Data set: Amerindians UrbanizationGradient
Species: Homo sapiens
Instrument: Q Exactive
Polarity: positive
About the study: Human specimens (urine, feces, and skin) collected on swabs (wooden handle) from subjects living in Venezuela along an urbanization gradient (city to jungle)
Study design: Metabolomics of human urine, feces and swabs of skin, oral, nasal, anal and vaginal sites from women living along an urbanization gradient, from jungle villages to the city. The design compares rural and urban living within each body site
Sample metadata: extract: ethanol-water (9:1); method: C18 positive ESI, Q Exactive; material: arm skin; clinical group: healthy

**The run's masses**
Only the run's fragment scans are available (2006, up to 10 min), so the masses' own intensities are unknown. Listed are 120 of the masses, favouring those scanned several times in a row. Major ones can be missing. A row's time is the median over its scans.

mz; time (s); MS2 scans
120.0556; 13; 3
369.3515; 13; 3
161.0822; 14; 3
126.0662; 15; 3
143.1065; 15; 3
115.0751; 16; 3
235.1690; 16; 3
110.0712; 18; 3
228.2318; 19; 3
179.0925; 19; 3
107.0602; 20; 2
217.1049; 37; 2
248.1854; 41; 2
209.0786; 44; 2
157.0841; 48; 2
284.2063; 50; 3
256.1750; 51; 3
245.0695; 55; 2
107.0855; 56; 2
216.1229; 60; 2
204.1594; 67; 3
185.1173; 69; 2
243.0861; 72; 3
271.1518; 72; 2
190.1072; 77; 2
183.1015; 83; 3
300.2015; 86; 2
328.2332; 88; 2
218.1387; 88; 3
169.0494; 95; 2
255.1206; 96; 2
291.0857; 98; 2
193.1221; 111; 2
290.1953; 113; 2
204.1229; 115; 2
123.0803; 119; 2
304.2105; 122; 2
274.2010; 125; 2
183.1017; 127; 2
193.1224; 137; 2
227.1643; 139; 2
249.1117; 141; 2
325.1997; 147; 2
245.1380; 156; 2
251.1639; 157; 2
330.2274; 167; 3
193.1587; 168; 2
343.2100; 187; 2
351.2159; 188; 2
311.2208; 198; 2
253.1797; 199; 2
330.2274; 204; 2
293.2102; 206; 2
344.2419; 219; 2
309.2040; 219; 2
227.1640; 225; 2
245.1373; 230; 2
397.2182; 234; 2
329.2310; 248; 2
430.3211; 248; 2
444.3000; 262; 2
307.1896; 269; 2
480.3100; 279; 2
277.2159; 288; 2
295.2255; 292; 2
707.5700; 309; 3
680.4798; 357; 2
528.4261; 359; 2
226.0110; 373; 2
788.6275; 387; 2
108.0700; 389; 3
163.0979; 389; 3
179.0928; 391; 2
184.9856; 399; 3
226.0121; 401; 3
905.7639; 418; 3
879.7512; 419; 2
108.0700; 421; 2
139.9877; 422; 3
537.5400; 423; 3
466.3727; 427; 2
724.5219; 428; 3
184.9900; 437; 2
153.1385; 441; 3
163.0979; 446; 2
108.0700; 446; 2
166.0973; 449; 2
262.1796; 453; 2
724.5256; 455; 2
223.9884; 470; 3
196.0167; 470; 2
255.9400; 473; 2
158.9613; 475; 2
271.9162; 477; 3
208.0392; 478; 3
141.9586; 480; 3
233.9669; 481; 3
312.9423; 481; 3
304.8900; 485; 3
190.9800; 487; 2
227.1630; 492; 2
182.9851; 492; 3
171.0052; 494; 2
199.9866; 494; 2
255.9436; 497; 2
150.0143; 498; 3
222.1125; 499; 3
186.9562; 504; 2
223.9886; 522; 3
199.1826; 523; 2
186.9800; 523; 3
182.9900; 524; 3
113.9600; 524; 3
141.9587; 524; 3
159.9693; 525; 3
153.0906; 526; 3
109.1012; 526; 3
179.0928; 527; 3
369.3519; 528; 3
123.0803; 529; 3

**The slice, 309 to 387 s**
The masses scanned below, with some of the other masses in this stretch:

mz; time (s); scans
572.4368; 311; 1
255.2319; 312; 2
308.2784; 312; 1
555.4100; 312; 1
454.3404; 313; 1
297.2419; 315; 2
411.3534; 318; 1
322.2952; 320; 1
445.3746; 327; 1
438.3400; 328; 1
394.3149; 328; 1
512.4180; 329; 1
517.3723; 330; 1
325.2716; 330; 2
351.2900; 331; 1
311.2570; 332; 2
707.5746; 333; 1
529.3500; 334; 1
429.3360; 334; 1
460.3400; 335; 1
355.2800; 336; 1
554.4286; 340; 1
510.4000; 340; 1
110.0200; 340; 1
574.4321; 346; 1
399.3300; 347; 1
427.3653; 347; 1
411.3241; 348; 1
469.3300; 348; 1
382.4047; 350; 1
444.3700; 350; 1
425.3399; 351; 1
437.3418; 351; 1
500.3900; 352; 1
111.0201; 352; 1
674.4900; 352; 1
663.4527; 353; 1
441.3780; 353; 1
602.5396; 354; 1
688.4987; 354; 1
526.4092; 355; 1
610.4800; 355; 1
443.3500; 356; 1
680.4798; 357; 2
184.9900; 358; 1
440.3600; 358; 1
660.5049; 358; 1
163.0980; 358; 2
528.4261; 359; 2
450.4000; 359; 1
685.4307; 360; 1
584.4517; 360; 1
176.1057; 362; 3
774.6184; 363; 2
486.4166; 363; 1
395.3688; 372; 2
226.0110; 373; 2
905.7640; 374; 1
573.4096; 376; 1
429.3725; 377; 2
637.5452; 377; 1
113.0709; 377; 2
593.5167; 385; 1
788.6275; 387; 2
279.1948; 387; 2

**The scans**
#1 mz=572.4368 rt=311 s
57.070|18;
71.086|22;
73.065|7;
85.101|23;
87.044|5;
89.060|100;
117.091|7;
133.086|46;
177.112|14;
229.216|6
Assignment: [M+NH4]+ of C28H58O10; a weak lead is CCCCCCCCCCOCCOCCOCCOCCOCCOCCOCCOCCOCCO or something close to it. Likely class: Organooxygen compounds.
Assigned peaks:
  229.216 C14H29O2+
  177.112 C8H17O4+
  117.091 C6H13O2+
  89.060 C4H9O2+
  87.044 C4H7O2+
  85.101 C6H13+
  73.065 C4H9O+
  71.086 C5H11+
  57.070 C4H9+

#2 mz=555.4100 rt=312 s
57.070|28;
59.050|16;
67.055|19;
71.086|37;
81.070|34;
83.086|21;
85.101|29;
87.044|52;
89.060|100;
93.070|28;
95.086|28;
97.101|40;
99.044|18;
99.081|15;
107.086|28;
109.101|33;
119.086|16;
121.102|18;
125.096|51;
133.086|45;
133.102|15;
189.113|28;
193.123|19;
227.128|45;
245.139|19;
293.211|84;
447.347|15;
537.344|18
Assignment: Appears at about the same time as scan 1, and the two masses fit one molecule, C28H58O10, as [M+NH4]+ there and [M+H]+ here. From this scan alone: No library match. Ranked ion formulas (unconfirmed): C28H59O10+ 0.32. Low-mass fragments fit 119.086 C9H11+, 109.101 C8H13+, 107.086 C8H11+, 99.081 C6H11O+, 99.044 C5H7O2+, 97.101 C7H13+, 95.086 C7H11+, 93.070 C7H9+, 89.060 C4H9O2+, 87.044 C4H7O2+, 85.101 C6H13+, 83.086 C6H11+, 81.070 C6H9+, 71.086 C5H11+, 67.055 C5H7+, 59.050 C3H7O+, 57.070 C4H9+. Commonly read as 89.060 (polyethylene glycol unit), though other structures fit.

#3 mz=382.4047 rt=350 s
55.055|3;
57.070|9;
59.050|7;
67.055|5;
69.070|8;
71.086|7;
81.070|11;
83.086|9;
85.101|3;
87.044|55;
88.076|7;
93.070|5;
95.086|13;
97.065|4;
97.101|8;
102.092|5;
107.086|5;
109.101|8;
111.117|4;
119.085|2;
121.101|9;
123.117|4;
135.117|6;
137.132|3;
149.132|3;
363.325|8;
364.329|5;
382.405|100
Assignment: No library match. Formula: undetermined. Low-mass fragments fit 149.132 C11H17+, 135.117 C10H15+, 123.117 C9H15+, 111.117 C8H15+, 109.101 C8H13+, 107.086 C8H11+, 102.092 C5H12NO+, 97.101 C7H13+, 95.086 C7H11+, 93.070 C7H9+, 88.076 C4H10NO+, 87.044 C4H7O2+, 85.101 C6H13+, 83.086 C6H11+, 81.070 C6H9+, 71.086 C5H11+, 69.070 C5H9+, 67.055 C5H7+, 59.050 C3H7O+, 57.070 C4H9+.

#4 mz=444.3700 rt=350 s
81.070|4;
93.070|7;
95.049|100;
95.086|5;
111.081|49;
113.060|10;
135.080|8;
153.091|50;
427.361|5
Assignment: Best ion formula, uncertain: C25H50NO5+.
Assigned peaks:
  153.091 C9H13O2+
  135.080 C9H11O+
  113.060 C6H9O2+
  111.081 C7H11O+
  95.086 C7H11+
  95.049 C6H7O+
  93.070 C7H9+
  81.070 C6H9+

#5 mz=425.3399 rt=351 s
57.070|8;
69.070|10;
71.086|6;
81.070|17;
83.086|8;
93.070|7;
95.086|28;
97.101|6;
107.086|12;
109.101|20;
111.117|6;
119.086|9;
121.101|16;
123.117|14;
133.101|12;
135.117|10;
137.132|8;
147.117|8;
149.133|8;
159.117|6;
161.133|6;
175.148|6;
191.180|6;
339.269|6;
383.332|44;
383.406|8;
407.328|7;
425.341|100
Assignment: Composition C29H45O2+; not identified further. Likely class: Steroids and steroid derivatives. This scan alone may not settle the call.
Assigned peaks:
  425.341 precursor
  383.332 C27H43O+ loss of C2H2O
  339.269 C24H35O+ loss of C5H10O
  191.180 C14H23+
  175.148 C13H19+
  161.133 C12H17+
  159.117 C12H15+
  149.133 C11H17+
  147.117 C11H15+
  137.132 C10H17+
  135.117 C10H15+
  123.117 C9H15+
  119.086 C9H11+
  111.117 C8H15+
  109.101 C8H13+
  107.086 C8H11+
  97.101 C7H13+
  95.086 C7H11+
  93.070 C7H9+
  83.086 C6H11+
  81.070 C6H9+
  71.086 C5H11+
  69.070 C5H9+
  57.070 C4H9+

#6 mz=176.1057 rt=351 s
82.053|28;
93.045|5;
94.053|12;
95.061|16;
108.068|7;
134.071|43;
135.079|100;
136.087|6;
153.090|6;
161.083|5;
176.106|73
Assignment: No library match. Formula: undetermined. Low-mass fragments fit 136.087 C7H10N3+.

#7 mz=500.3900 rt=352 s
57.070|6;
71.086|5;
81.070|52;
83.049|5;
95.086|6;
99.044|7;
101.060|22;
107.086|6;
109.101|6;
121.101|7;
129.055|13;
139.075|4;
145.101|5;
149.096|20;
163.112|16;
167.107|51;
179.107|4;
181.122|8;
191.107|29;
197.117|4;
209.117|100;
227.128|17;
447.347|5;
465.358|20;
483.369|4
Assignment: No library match. Formula: undetermined. Low-mass fragments fit 163.112 C11H15O+, 149.096 C10H13O+, 145.101 C11H13+, 109.101 C8H13+, 107.086 C8H11+, 95.086 C7H11+, 81.070 C6H9+, 57.070 C4H9+.

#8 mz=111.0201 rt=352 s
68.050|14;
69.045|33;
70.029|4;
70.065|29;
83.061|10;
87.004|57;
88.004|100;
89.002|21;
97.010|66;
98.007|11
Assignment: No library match. Formula: undetermined.

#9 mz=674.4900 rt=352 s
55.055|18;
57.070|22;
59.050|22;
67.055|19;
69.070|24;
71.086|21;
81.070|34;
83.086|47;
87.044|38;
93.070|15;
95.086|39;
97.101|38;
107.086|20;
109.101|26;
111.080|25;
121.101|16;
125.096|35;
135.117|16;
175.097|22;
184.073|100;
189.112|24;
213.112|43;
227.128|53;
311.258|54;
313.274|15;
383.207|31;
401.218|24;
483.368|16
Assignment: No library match. Ranked ion formulas (unconfirmed): C40H69NO5P+ 0.25. Low-mass fragments fit 135.117 C10H15+, 109.101 C8H13+, 107.086 C8H11+, 97.101 C7H13+, 95.086 C7H11+, 93.070 C7H9+, 87.044 C4H7O2+, 83.086 C6H11+, 81.070 C6H9+, 71.086 C5H11+, 69.070 C5H9+, 67.055 C5H7+, 59.050 C3H7O+, 57.070 C4H9+, 55.055 C4H7+.

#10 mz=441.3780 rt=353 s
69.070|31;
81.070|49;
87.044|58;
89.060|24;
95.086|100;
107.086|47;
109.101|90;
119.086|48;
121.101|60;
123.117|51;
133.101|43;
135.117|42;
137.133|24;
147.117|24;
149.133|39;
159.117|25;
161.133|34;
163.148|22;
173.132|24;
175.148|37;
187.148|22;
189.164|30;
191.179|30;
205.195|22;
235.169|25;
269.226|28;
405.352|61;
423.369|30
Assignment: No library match. Formula: undetermined. Neutral losses: H2O to 423.369. Low-mass fragments fit 173.132 C13H17+, 163.148 C12H19+, 161.133 C12H17+, 159.117 C12H15+, 149.133 C11H17+, 147.117 C11H15+, 137.133 C10H17+, 135.117 C10H15+, 123.117 C9H15+, 119.086 C9H11+, 109.101 C8H13+, 107.086 C8H11+, 95.086 C7H11+, 89.060 C4H9O2+, 87.044 C4H7O2+, 81.070 C6H9+, 69.070 C5H9+. Commonly read as 89.060 (polyethylene glycol unit), though other structures fit.

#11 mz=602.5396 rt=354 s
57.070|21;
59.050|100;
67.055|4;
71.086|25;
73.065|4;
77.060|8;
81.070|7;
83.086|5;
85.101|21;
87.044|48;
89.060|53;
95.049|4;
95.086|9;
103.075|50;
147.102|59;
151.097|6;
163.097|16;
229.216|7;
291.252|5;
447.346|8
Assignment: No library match. Formula: undetermined. Low-mass fragments fit 95.086 C7H11+, 89.060 C4H9O2+, 87.044 C4H7O2+, 85.101 C6H13+, 83.086 C6H11+, 81.070 C6H9+, 77.060 C3H9O2+, 71.086 C5H11+, 59.050 C3H7O+, 57.070 C4H9+. Commonly read as 89.060 (polyethylene glycol unit), though other structures fit.

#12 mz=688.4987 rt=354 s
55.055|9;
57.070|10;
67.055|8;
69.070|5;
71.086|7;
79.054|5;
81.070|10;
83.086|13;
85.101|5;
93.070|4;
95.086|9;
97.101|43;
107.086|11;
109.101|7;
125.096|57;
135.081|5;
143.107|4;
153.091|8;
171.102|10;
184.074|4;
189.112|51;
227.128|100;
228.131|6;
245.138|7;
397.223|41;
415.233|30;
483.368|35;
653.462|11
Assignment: Best ion formula, uncertain: C37H70NO10+.
Assigned peaks:
  653.462 C37H65O9+ loss of H2O + NH3
  483.368 C28H51O6+
  415.233 C21H35O8+
  245.138 C12H21O5+
  227.128 C12H19O4+
  189.112 C9H17O4+
  171.102 C9H15O3+
  153.091 C9H13O2+
  143.107 C8H15O2+
  135.081 C9H11O+
  109.101 C8H13+
  107.086 C8H11+
  97.101 C7H13+
  95.086 C7H11+
  93.070 C7H9+
  85.101 C6H13+
  83.086 C6H11+
  81.070 C6H9+
  79.054 C6H7+
  71.086 C5H11+
  69.070 C5H9+
  67.055 C5H7+
  57.070 C4H9+
  55.055 C4H7+

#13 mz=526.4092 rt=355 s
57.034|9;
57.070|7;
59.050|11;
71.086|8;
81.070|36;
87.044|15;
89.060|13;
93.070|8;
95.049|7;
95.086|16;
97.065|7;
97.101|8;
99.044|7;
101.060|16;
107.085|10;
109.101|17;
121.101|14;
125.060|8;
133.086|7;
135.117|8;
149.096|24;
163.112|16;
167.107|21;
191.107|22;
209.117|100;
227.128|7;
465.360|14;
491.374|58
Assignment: C30H56NO6+; most likely C30H52O6 as [M+NH4]+. No structure assigned.
Assigned peaks:
  491.374 C30H51O5+ loss of H2O + NH3
  465.360 C28H49O5+ loss of C2H7NO
  227.128 C12H19O4+
  209.117 C12H17O3+
  191.107 C12H15O2+
  167.107 C10H15O2+
  163.112 C11H15O+
  149.096 C10H13O+
  135.117 C10H15+
  125.060 C7H9O2+
  109.101 C8H13+
  107.085 C8H11+
  101.060 C5H9O2+
  99.044 C5H7O2+
  97.101 C7H13+
  97.065 C6H9O+
  95.086 C7H11+
  95.049 C6H7O+
  93.070 C7H9+
  87.044 C4H7O2+
  81.070 C6H9+
  71.086 C5H11+
  59.050 C3H7O+
  57.070 C4H9+
  57.034 C3H5O+

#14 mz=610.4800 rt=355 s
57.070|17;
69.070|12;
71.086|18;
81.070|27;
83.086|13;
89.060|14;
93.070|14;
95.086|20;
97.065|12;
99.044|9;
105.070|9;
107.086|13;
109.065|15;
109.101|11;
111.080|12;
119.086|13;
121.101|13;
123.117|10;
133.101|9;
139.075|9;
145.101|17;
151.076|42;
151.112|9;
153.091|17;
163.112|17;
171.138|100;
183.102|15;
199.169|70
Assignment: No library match. Ranked ion formulas (unconfirmed): C32H69NO7P+ 0.24; C39H64NO4+ 0.14. Low-mass fragments fit 151.112 C10H15O+, 145.101 C11H13+, 123.117 C9H15+, 119.086 C9H11+, 109.101 C8H13+, 107.086 C8H11+, 105.070 C8H9+, 95.086 C7H11+, 93.070 C7H9+, 89.060 C4H9O2+, 83.086 C6H11+, 81.070 C6H9+, 71.086 C5H11+, 69.070 C5H9+, 57.070 C4H9+.

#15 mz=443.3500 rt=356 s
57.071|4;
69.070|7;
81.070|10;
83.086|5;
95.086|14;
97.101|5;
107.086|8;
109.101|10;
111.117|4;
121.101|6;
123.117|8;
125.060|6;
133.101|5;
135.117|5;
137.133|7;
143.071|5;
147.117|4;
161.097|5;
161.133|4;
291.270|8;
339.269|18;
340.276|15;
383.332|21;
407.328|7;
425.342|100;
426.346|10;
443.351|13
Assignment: Best ion formula, uncertain: C29H47O3+. This scan alone may not settle the call.
Assigned peaks:
  443.351 precursor
  425.342 C29H45O2+ loss of H2O
  383.332 C27H43O+ loss of C2H4O2
  340.276 C24H36O+•
  339.269 C24H35O+
  291.270 C20H35O+
  161.133 C12H17+
  161.097 C11H13O+
  147.117 C11H15+
  143.071 C7H11O3+
  137.133 C10H17+
  135.117 C10H15+
  125.060 C7H9O2+
  123.117 C9H15+
  111.117 C8H15+
  109.101 C8H13+
  107.086 C8H11+
  97.101 C7H13+
  95.086 C7H11+
  83.086 C6H11+
  81.070 C6H9+
  69.070 C5H9+
  57.071 C4H9+
Structure candidates, most likely first:
  13'-carboxy-alpha-tocopherol, Cc1c(C)c2c(c(C)c1O)CCC(C)(CCCC(C)CCCC(C)CCCC(C)C(=O)O)O2 as [M+H-H2O]+: 0.12
  CC(C)=CCCC(C)=CCCC(C)=CCCC(C)(O)CCc1c(C)c(O)c(C)c(C)c1O as [M+H]+: 0.04
  CC(C=O)=CCCC(C)CCCC(C)CCCC1(C)CCc2c(C)c(O)c(C)c(C)c2O1 as [M+H]+ (in silico): 0.03
  none of these: 0.81

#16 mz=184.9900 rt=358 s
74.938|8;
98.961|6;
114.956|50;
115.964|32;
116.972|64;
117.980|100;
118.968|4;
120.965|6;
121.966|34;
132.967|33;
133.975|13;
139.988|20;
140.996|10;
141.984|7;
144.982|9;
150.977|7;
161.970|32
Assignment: Likely inorganic or metal-containing ion.

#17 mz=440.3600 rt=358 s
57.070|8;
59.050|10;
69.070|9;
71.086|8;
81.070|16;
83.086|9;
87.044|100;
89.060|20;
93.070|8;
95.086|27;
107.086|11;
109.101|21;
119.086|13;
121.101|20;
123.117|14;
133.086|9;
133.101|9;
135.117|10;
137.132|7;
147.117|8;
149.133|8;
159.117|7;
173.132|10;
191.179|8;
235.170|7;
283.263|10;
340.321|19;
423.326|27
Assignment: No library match. Formula: undetermined. Low-mass fragments fit 173.132 C13H17+, 159.117 C12H15+, 149.133 C11H17+, 147.117 C11H15+, 137.132 C10H17+, 135.117 C10H15+, 123.117 C9H15+, 119.086 C9H11+, 109.101 C8H13+, 107.086 C8H11+, 95.086 C7H11+, 93.070 C7H9+, 89.060 C4H9O2+, 87.044 C4H7O2+, 83.086 C6H11+, 81.070 C6H9+, 71.086 C5H11+, 69.070 C5H9+, 59.050 C3H7O+, 57.070 C4H9+. Commonly read as 89.060 (polyethylene glycol unit), though other structures fit.

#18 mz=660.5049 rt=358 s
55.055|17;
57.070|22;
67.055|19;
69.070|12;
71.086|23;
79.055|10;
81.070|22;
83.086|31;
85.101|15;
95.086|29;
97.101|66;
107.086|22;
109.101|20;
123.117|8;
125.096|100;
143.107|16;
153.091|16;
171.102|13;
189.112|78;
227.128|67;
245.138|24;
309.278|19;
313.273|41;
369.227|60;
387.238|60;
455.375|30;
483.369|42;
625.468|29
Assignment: Best ion formula, uncertain: C36H70NO9+.
Assigned peaks:
  625.468 C36H65O8+ loss of H2O + NH3
  483.369 C28H51O6+
  455.375 C27H51O5+
  387.238 C20H35O7+
  313.273 C19H37O3+
  309.278 C20H37O2+
  245.138 C12H21O5+
  227.128 C12H19O4+
  189.112 C9H17O4+
  171.102 C9H15O3+
  153.091 C9H13O2+
  143.107 C8H15O2+
  123.117 C9H15+
  109.101 C8H13+
  107.086 C8H11+
  97.101 C7H13+
  95.086 C7H11+
  85.101 C6H13+
  83.086 C6H11+
  81.070 C6H9+
  79.055 C6H7+
  71.086 C5H11+
  69.070 C5H9+
  67.055 C5H7+
  57.070 C4H9+
  55.055 C4H7+

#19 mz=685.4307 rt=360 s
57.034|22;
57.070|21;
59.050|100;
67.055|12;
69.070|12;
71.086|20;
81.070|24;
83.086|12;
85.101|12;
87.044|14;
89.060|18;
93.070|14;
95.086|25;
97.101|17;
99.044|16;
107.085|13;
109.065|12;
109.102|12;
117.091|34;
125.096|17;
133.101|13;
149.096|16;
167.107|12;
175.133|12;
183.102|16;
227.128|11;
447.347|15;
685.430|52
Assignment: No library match. Ranked ion formulas (unconfirmed): C40H61O9+ 0.60. The first would be C40H60O9 as [M+H]+. Under C40H61O9+: assigned product ions: 447.347 C28H47O4+, 227.128 C12H19O4+, 183.102 C10H15O3+, 175.133 C9H19O3+, 167.107 C10H15O2+, 149.096 C10H13O+, 117.091 C6H13O2+, 109.102 C8H13+, 109.065 C7H9O+, 107.085 C8H11+, 99.044 C5H7O2+, 97.101 C7H13+, 95.086 C7H11+, 93.070 C7H9+, 87.044 C4H7O2+, 85.101 C6H13+, 83.086 C6H11+, 81.070 C6H9+, 71.086 C5H11+, 69.070 C5H9+, 67.055 C5H7+, 59.050 C3H7O+, 57.070 C4H9+, 57.034 C3H5O+.

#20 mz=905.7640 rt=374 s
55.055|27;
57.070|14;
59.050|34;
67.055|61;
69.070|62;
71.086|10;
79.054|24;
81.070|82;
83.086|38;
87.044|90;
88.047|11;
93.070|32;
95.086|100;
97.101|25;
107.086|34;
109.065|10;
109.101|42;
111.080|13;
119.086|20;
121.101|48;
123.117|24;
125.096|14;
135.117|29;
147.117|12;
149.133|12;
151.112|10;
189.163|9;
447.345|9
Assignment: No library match. Formula: undetermined. Low-mass fragments fit 151.112 C10H15O+, 149.133 C11H17+, 147.117 C11H15+, 135.117 C10H15+, 123.117 C9H15+, 119.086 C9H11+, 109.101 C8H13+, 109.065 C7H9O+, 107.086 C8H11+, 97.101 C7H13+, 95.086 C7H11+, 93.070 C7H9+, 87.044 C4H7O2+, 83.086 C6H11+, 81.070 C6H9+, 79.054 C6H7+, 71.086 C5H11+, 69.070 C5H9+, 67.055 C5H7+, 59.050 C3H7O+, 57.070 C4H9+, 55.055 C4H7+.

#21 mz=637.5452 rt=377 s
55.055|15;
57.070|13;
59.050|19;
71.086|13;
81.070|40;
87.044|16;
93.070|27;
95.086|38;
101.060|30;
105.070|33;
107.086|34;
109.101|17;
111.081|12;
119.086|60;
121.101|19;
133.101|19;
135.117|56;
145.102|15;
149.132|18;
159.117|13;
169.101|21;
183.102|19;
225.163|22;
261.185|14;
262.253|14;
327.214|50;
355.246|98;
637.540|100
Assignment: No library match. Formula: undetermined. Low-mass fragments fit 169.101 C13H13+, 159.117 C12H15+, 149.132 C11H17+, 145.102 C11H13+, 135.117 C10H15+, 119.086 C9H11+, 111.081 C7H11O+, 109.101 C8H13+, 107.086 C8H11+, 105.070 C8H9+, 101.060 C5H9O2+, 95.086 C7H11+, 93.070 C7H9+, 87.044 C4H7O2+, 81.070 C6H9+, 71.086 C5H11+, 59.050 C3H7O+, 57.070 C4H9+, 55.055 C4H7+.

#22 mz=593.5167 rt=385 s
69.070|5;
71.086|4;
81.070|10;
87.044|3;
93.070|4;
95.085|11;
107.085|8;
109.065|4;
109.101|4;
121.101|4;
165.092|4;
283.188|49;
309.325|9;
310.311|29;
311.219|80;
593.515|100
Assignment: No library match. Formula: undetermined. Low-mass fragments fit 109.101 C8H13+, 107.085 C8H11+, 95.085 C7H11+, 93.070 C7H9+, 81.070 C6H9+, 71.086 C5H11+, 69.070 C5H9+.

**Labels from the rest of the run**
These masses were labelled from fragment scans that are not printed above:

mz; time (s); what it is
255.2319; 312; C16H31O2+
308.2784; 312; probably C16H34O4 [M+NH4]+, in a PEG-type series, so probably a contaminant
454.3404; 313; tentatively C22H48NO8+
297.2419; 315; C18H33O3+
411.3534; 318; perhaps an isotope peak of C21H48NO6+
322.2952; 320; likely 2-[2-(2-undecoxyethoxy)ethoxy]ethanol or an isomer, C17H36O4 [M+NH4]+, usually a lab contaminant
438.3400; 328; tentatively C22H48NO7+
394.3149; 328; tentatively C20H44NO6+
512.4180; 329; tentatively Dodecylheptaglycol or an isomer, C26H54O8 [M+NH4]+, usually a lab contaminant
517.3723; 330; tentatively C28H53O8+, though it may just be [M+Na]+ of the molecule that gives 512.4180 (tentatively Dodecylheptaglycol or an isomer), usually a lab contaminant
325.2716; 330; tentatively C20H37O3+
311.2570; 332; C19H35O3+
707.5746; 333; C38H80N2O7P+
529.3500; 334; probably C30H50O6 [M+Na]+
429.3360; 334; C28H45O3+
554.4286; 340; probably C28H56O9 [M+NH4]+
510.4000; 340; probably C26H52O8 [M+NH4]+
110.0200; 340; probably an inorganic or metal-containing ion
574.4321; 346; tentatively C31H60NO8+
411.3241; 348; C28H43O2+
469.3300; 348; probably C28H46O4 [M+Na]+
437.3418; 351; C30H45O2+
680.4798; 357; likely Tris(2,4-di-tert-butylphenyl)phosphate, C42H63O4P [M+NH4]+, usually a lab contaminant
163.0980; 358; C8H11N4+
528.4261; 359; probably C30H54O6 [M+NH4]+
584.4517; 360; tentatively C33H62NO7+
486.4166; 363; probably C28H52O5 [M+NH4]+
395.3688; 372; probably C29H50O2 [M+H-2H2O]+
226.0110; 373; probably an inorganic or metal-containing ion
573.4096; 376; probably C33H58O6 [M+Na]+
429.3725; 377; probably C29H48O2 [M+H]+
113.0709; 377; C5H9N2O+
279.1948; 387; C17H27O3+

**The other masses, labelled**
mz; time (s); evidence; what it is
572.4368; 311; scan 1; tentatively CCCCCCCCCCOCCOCCOCCOCCOCCOCCOCCOCCOCCO or an isomer, C28H58O10 [M+NH4]+, usually a lab contaminant
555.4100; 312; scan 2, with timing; probably [M+H]+ of the molecule that gives 572.4368 (tentatively CCCCCCCCCCOCCOCCOCCOCCOCCOCCOCCOCCOCCO or an isomer), usually a lab contaminant
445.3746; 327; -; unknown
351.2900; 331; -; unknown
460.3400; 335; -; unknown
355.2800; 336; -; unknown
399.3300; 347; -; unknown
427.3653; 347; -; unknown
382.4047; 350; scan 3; unknown
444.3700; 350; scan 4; tentatively C25H50NO5+
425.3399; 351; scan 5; probably C29H45O2+
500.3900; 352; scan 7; unknown
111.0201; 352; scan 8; unknown
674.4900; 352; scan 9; unknown
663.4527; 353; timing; probably [M+H]+ of the molecule that gives 680.4798 (likely Tris(2,4-di-tert-butylphenyl)phosphate), usually a lab contaminant
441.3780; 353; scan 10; unknown
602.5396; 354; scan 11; unknown
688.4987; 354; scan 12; tentatively C37H70NO10+
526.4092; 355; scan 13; probably C30H52O6 [M+NH4]+
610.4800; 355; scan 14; unknown
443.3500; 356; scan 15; tentatively C29H47O3+
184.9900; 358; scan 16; probably an inorganic or metal-containing ion
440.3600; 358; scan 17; unknown
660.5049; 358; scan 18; tentatively C36H70NO9+
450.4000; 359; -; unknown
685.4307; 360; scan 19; unknown
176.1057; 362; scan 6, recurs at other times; unknown (perhaps background, or a peak's tail)
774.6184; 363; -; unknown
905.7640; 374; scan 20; unknown
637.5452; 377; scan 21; unknown
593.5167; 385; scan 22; unknown
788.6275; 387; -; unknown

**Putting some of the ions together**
- At 311 s, 2 masses probably come from one molecule, tentatively CCCCCCCCCCOCCOCCOCCOCCOCCOCCOCCOCCOCCO or an isomer (C28H58O10), usually a lab contaminant: 572.4368 [M+NH4]+ and 555.4100 [M+H]+.
- At 357 s, 2 masses probably come from one molecule, likely Tris(2,4-di-tert-butylphenyl)phosphate (C42H63O4P), usually a lab contaminant: 680.4798 [M+NH4]+ and 663.4527 [M+H]+.